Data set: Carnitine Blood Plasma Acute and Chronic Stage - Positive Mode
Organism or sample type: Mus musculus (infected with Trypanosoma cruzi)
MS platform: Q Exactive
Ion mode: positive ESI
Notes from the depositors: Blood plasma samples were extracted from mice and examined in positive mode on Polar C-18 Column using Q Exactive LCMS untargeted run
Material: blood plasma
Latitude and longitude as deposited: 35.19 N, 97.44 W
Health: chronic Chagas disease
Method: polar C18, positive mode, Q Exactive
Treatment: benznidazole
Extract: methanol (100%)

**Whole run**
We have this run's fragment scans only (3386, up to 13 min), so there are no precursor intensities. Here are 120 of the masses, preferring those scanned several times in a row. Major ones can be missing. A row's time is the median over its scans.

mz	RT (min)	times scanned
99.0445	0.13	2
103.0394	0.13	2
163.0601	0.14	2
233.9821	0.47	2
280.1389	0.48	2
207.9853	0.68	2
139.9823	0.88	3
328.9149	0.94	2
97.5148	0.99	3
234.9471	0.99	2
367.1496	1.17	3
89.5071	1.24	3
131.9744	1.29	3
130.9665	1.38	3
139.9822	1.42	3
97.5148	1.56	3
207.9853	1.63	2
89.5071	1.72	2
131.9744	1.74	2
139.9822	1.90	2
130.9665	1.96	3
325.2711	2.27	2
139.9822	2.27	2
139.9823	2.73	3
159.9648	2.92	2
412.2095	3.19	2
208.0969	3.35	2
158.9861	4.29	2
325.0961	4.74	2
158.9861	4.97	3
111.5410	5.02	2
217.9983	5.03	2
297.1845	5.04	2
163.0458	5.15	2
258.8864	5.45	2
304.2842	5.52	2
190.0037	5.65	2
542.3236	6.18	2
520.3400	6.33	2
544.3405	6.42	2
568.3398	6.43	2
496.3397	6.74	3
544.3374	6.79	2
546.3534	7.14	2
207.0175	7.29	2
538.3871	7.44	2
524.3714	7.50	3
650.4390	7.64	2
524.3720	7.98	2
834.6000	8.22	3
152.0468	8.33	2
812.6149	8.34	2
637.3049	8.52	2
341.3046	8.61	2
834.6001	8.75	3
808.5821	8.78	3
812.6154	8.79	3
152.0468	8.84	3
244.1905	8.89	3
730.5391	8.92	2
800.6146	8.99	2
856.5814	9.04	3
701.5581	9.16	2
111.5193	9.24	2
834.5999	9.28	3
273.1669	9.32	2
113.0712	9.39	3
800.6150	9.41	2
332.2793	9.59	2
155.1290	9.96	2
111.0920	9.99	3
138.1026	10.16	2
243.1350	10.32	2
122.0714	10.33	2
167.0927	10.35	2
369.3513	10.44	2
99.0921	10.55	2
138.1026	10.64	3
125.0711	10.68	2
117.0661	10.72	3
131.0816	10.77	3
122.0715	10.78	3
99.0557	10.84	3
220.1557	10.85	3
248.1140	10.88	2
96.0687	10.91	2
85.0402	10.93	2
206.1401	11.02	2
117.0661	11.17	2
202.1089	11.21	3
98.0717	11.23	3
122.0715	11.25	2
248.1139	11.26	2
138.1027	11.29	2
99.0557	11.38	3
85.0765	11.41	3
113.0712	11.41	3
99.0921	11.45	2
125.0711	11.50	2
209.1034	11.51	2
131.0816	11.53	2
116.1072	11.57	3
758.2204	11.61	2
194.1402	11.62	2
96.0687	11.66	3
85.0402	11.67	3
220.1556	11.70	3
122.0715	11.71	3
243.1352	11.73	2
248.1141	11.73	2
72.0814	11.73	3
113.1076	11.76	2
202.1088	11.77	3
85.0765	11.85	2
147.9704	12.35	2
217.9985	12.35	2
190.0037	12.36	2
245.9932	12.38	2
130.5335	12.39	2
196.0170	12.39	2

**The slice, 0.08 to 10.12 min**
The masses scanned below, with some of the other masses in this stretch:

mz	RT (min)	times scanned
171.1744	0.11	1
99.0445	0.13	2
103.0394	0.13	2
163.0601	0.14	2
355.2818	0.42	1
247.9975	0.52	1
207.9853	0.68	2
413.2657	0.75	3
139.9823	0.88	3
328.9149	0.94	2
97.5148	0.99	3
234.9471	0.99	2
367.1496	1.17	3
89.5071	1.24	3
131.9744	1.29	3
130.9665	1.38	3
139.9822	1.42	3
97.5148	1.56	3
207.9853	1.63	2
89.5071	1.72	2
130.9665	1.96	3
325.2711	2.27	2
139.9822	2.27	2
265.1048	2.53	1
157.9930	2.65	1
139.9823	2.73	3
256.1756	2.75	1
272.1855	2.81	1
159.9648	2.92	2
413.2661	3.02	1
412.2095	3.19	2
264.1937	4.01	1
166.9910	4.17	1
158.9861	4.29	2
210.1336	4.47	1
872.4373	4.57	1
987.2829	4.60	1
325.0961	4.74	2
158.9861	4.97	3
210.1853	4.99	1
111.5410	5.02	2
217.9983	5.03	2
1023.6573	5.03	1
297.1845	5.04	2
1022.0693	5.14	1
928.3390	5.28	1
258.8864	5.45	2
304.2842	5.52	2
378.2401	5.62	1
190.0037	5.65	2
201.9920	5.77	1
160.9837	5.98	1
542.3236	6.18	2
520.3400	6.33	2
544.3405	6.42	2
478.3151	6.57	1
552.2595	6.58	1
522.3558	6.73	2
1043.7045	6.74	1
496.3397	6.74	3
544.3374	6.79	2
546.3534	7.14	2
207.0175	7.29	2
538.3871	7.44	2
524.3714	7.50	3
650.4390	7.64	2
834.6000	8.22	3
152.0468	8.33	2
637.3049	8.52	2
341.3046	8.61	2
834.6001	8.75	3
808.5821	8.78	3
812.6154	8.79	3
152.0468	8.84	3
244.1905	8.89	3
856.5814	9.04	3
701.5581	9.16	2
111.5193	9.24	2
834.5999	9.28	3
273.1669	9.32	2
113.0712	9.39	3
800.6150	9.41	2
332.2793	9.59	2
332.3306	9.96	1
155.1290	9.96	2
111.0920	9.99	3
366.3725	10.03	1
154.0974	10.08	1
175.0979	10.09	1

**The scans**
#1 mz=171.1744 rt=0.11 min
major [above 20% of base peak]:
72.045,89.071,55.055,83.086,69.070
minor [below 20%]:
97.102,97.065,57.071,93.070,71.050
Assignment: Peaks explained: 83.086 C6H11+, 69.070 C5H9+, 55.055 C4H7+. Ion C11H23O+, likely [M+H]+ of C11H22O; structure open.

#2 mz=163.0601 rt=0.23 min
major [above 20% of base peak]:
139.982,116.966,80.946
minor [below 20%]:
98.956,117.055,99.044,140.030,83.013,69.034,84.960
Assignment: The ion is C6H11O5+. Much of the strong signal is not assigned to this ion.

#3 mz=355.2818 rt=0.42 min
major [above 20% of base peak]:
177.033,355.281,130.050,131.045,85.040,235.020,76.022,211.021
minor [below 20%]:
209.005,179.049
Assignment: Low-mass fragments fit 130.050 C5H8NO3+, 85.040 C3H5N2O+.

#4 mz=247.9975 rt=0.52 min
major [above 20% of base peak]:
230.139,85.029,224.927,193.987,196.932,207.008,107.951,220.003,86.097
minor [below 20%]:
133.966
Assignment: Likely inorganic or metal-containing ion. (p = 0.80)

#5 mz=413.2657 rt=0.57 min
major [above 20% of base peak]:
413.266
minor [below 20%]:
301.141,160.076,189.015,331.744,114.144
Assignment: [M+Na]+ of C24H38O4; a weak lead is Dioctyl Phthalate, CCCCCCCCOC(=O)c1ccccc1C(=O)OCCCCCCCC or something close to it. (p = 0.56).
Candidates for C24H38O4 [M+Na]+, with the chance of each:
- Dioctyl Phthalate, CCCCCCCCOC(=O)c1ccccc1C(=O)OCCCCCCCC 0.44
- Diisooctyl phthalate, CC(C)CCCCCOC(=O)c1ccccc1C(=O)OCCCCCC(C)C 0.10
- something else 0.46

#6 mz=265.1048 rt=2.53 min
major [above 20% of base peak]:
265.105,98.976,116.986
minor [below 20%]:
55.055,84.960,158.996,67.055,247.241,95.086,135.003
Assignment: Low-mass fragments fit 95.086 C7H11+, 67.055 C5H7+, 55.055 C4H7+.

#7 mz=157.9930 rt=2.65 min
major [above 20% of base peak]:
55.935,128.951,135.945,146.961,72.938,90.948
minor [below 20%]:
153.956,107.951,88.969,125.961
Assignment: Likely inorganic or metal-containing ion. (p = 0.80)

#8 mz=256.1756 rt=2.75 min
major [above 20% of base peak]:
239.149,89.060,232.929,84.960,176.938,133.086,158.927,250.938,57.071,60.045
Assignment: Precursor loses NH3 to 239.149. Peaks explained: 239.149 C10H23O6+, 89.060 C4H9O2+. The ion is C10H26NO6+.

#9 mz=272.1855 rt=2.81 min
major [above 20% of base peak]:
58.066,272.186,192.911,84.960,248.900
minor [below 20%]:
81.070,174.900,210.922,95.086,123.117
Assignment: Assigned ions: 123.117 C9H15+, 95.086 C7H11+, 81.070 C6H9+, 58.066 C3H8N+. Ion C14H26NO4+, likely [M+H]+ of C14H25NO4; structure open.

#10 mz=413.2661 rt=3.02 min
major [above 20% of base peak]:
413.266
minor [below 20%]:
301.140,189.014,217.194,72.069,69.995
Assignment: [M+Na]+ of C24H38O4; a weak lead is Dioctyl Phthalate, CCCCCCCCOC(=O)c1ccccc1C(=O)OCCCCCCCC or something close to it. (p = 0.57).
Candidates for C24H38O4 [M+Na]+, with the chance of each:
- Dioctyl Phthalate, CCCCCCCCOC(=O)c1ccccc1C(=O)OCCCCCCCC 0.44
- Diisooctyl phthalate, CC(C)CCCCCOC(=O)c1ccccc1C(=O)OCCCCCC(C)C 0.15
- CCCCCCC(C)OC(=O)c1ccccc1C(=O)OC(C)CCCCCC 0.05
- something else 0.36

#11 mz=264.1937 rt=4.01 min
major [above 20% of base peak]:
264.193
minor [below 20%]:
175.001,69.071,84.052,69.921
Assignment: The ion is C14H27NNaO2+. Another ion of the same compound would help confirm this.

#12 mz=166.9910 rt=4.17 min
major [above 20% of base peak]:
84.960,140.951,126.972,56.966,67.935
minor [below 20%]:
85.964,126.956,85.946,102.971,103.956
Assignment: Likely inorganic or metal-containing ion. (p = 0.65)

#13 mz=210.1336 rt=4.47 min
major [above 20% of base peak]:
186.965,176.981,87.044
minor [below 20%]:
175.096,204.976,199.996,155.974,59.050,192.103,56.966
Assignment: Precursor loses H2O + NH3 to 175.096. Best ion formula, uncertain: C8H20NO5+. This spectrum alone may not be enough to confirm it. Much of the strong signal is not assigned to this ion.

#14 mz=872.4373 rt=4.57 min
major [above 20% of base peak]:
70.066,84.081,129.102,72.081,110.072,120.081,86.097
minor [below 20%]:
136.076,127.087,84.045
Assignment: Low-mass fragments fit 120.081 C8H10N+, 110.072 C5H8N3+, 84.081 C5H10N+, 72.081 C4H10N+, 70.066 C4H8N+. Commonly read as 120.081 (phenylalanine immonium), 110.072 (histidine immonium), 84.081 (lysine or pipecolate immonium), though other structures fit.

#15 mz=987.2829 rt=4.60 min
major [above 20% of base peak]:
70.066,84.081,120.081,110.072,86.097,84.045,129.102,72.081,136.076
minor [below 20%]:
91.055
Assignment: Low-mass fragments fit 120.081 C8H10N+, 110.072 C5H8N3+, 86.097 C5H12N+, 84.081 C5H10N+, 70.066 C4H8N+. Commonly read as 120.081 (phenylalanine immonium), 110.072 (histidine immonium), 86.097 (leucine or isoleucine immonium), though other structures fit.

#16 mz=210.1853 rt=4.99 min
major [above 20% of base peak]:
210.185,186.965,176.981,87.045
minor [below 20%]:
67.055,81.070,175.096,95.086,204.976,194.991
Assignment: The ion is C13H24NO+. This scan alone may not settle the call.

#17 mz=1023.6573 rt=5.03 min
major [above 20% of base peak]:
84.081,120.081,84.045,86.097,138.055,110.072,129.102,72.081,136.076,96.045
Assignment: Low-mass fragments fit 120.081 C8H10N+, 110.072 C5H8N3+, 86.097 C5H12N+, 84.081 C5H10N+, 84.045 C4H6NO+. Commonly read as 120.081 (phenylalanine immonium), 110.072 (histidine immonium), 86.097 (leucine or isoleucine immonium), though other structures fit.

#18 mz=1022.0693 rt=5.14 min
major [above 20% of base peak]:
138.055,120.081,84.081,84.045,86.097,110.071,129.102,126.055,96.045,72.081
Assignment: Low-mass fragments fit 120.081 C8H10N+, 110.071 C5H8N3+, 86.097 C5H12N+, 84.081 C5H10N+, 84.045 C4H6NO+. Commonly read as 120.081 (phenylalanine immonium), 110.071 (histidine immonium), 86.097 (leucine or isoleucine immonium), though other structures fit.

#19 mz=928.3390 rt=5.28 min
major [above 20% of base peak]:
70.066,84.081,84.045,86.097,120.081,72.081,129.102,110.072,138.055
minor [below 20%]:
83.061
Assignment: Low-mass fragments fit 120.081 C8H10N+, 86.097 C5H12N+, 84.081 C5H10N+, 84.045 C4H6NO+, 70.066 C4H8N+. Commonly read as 120.081 (phenylalanine immonium), 86.097 (leucine or isoleucine immonium), 84.081 (lysine or pipecolate immonium), though other structures fit.

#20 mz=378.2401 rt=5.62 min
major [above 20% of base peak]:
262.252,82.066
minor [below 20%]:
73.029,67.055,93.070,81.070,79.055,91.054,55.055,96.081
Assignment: The ion is C18H37NO5P+.

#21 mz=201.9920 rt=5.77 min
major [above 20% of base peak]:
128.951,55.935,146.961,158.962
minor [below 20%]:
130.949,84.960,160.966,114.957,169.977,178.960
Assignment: Likely inorganic or metal-containing ion. (p = 0.80)

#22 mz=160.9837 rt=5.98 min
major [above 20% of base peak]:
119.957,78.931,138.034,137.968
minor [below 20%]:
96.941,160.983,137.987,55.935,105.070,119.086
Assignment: Likely inorganic or metal-containing ion. (p = 0.80)

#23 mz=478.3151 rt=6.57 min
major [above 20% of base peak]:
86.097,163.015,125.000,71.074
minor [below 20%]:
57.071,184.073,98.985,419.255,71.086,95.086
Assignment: Low-mass fragments fit 86.097 C5H12N+, 71.086 C5H11+, 57.071 C4H9+.

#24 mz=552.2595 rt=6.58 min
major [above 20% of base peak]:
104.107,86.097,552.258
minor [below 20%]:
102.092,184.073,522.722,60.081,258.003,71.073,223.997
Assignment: Low-mass fragments fit 104.107 C5H14NO+, 102.092 C5H12NO+, 86.097 C5H12N+, 60.081 C3H10N+. Commonly read as 104.107 (choline), though other structures fit.

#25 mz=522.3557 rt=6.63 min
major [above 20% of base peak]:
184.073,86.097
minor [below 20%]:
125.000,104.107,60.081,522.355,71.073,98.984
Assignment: Assigned ions: 184.073 C5H15NO4P+, 125.000 C2H6O4P+, 86.097 C5H12N+. lysophosphatidylcholine; LPC 18:1; C26H52NO7P; [M+H]+.

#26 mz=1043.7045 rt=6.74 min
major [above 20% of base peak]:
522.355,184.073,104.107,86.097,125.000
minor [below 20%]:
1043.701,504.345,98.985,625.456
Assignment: Elutes with scan 25, and the two masses fit one molecule, C26H52NO7P, as [M+H]+ there and [2M+H]+ here. So this ion is probably C52H105N2O14P2+.

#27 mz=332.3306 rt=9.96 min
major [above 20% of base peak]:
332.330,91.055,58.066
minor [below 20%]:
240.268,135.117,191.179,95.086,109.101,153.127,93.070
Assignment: The ion is C23H42N+. (p = 1.00)

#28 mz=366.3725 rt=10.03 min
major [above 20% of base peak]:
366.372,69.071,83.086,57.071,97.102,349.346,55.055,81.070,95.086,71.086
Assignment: Assigned ions: 97.102 C7H13+, 83.086 C6H11+, 69.071 C5H9+, 57.071 C4H9+. Level 3: related to FA 18:1 amide, with +C6H12 (+84.0939 Da). So [M+H]+ of C24H47NO. Likely change: C6H12 more (longer chain).

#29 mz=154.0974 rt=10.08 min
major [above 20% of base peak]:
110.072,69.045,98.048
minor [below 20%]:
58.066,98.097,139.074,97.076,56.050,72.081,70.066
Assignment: The ion is C7H12N3O+. (p = 0.95)

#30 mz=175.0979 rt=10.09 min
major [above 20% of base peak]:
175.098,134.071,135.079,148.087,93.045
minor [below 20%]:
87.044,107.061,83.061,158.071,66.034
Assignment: Fragments: 158.071 C9H8N3+, 148.087 C8H10N3+, 134.071 C7H8N3+, 107.061 C6H7N2+, 93.045 C5H5N2+, 83.061 C4H7N2+. The ion is C9H11N4+. (p = 0.99)

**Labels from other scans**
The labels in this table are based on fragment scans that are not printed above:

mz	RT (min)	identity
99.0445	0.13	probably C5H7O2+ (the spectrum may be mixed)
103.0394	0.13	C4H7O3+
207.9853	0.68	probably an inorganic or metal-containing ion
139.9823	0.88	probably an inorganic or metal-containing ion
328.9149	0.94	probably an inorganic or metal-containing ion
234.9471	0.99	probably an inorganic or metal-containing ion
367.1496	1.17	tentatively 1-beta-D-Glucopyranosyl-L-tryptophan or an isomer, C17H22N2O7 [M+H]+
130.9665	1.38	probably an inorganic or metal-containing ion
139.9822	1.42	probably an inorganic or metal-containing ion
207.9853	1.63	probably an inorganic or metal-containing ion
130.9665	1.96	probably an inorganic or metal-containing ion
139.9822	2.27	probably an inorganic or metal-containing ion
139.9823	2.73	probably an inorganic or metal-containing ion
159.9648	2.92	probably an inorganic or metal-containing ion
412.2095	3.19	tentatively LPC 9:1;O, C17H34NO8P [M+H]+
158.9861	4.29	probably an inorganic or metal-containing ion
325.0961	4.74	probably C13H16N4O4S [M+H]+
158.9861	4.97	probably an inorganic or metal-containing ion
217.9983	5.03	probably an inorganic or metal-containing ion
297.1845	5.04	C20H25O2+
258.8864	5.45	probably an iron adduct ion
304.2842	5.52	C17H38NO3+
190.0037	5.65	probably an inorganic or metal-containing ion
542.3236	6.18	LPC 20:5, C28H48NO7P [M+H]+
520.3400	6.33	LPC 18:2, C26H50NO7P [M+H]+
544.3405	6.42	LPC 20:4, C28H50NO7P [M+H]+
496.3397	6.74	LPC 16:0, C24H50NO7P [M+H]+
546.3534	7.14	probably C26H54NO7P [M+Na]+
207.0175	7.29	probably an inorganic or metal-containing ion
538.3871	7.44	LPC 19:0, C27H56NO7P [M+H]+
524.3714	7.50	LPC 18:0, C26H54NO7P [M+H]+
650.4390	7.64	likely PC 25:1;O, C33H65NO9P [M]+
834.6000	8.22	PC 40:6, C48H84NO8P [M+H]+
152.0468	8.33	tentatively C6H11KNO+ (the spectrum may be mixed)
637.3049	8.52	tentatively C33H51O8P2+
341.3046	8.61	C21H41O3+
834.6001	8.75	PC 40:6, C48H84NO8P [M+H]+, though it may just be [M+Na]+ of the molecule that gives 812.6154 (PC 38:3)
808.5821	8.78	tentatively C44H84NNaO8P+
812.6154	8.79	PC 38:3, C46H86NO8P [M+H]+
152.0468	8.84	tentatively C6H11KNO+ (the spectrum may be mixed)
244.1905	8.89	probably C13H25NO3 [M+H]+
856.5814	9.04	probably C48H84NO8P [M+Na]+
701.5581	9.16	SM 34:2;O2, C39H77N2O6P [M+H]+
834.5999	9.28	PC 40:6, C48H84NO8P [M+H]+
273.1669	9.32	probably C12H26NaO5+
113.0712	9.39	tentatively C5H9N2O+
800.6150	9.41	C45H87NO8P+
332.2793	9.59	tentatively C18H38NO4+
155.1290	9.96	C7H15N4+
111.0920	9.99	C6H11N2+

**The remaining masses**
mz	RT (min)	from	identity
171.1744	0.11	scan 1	probably C11H22O [M+H]+
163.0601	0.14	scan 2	probably C6H11O5+ (the spectrum may be mixed)
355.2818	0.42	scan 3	unknown
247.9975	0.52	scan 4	probably an inorganic or metal-containing ion
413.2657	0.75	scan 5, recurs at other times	tentatively Dioctyl Phthalate or an isomer, C24H38O4 [M+Na]+, usually a lab contaminant (perhaps background, or a peak's tail)
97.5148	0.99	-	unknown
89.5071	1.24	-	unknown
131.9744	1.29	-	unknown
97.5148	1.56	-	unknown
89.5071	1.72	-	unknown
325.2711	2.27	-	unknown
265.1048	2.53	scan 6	unknown
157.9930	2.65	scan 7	probably an inorganic or metal-containing ion
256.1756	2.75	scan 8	probably C10H26NO6+, in a PEG-type series, so probably a contaminant
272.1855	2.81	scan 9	probably C14H25NO4 [M+H]+
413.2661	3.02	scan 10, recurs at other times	tentatively Dioctyl Phthalate or an isomer, C24H38O4 [M+Na]+, usually a lab contaminant (perhaps background, or a peak's tail)
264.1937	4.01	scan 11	probably C14H27NNaO2+
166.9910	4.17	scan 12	probably an inorganic or metal-containing ion
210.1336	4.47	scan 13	tentatively C8H20NO5+ (the spectrum may be mixed)
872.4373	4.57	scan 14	unknown
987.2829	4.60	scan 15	unknown
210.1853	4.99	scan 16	probably C13H24NO+
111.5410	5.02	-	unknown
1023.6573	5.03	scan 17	unknown
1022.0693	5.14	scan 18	unknown
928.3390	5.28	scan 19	unknown
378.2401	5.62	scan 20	probably C18H37NO5P+
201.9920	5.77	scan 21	probably an inorganic or metal-containing ion
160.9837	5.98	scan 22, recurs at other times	probably an inorganic or metal-containing ion (perhaps background, or a peak's tail)
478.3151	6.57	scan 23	unknown
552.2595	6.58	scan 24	unknown
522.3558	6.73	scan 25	LPC 18:1, C26H52NO7P [M+H]+
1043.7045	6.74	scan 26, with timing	probably [2M+H]+ of the molecule that gives 522.3558 (LPC 18:1)
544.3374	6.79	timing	probably [M+Na]+ of the molecule that gives 522.3558 (LPC 18:1)
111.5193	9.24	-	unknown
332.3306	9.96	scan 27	C23H42N+
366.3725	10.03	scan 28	probably C24H47NO [M+H]+
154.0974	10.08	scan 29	C7H12N3O+
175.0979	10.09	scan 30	C9H11N4+

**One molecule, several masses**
- At 6.73 min, 3 masses probably come from one molecule, LPC 18:1 (C26H52NO7P): 522.3558 [M+H]+, 544.3374 [M+Na]+ and 1043.7045 [2M+H]+.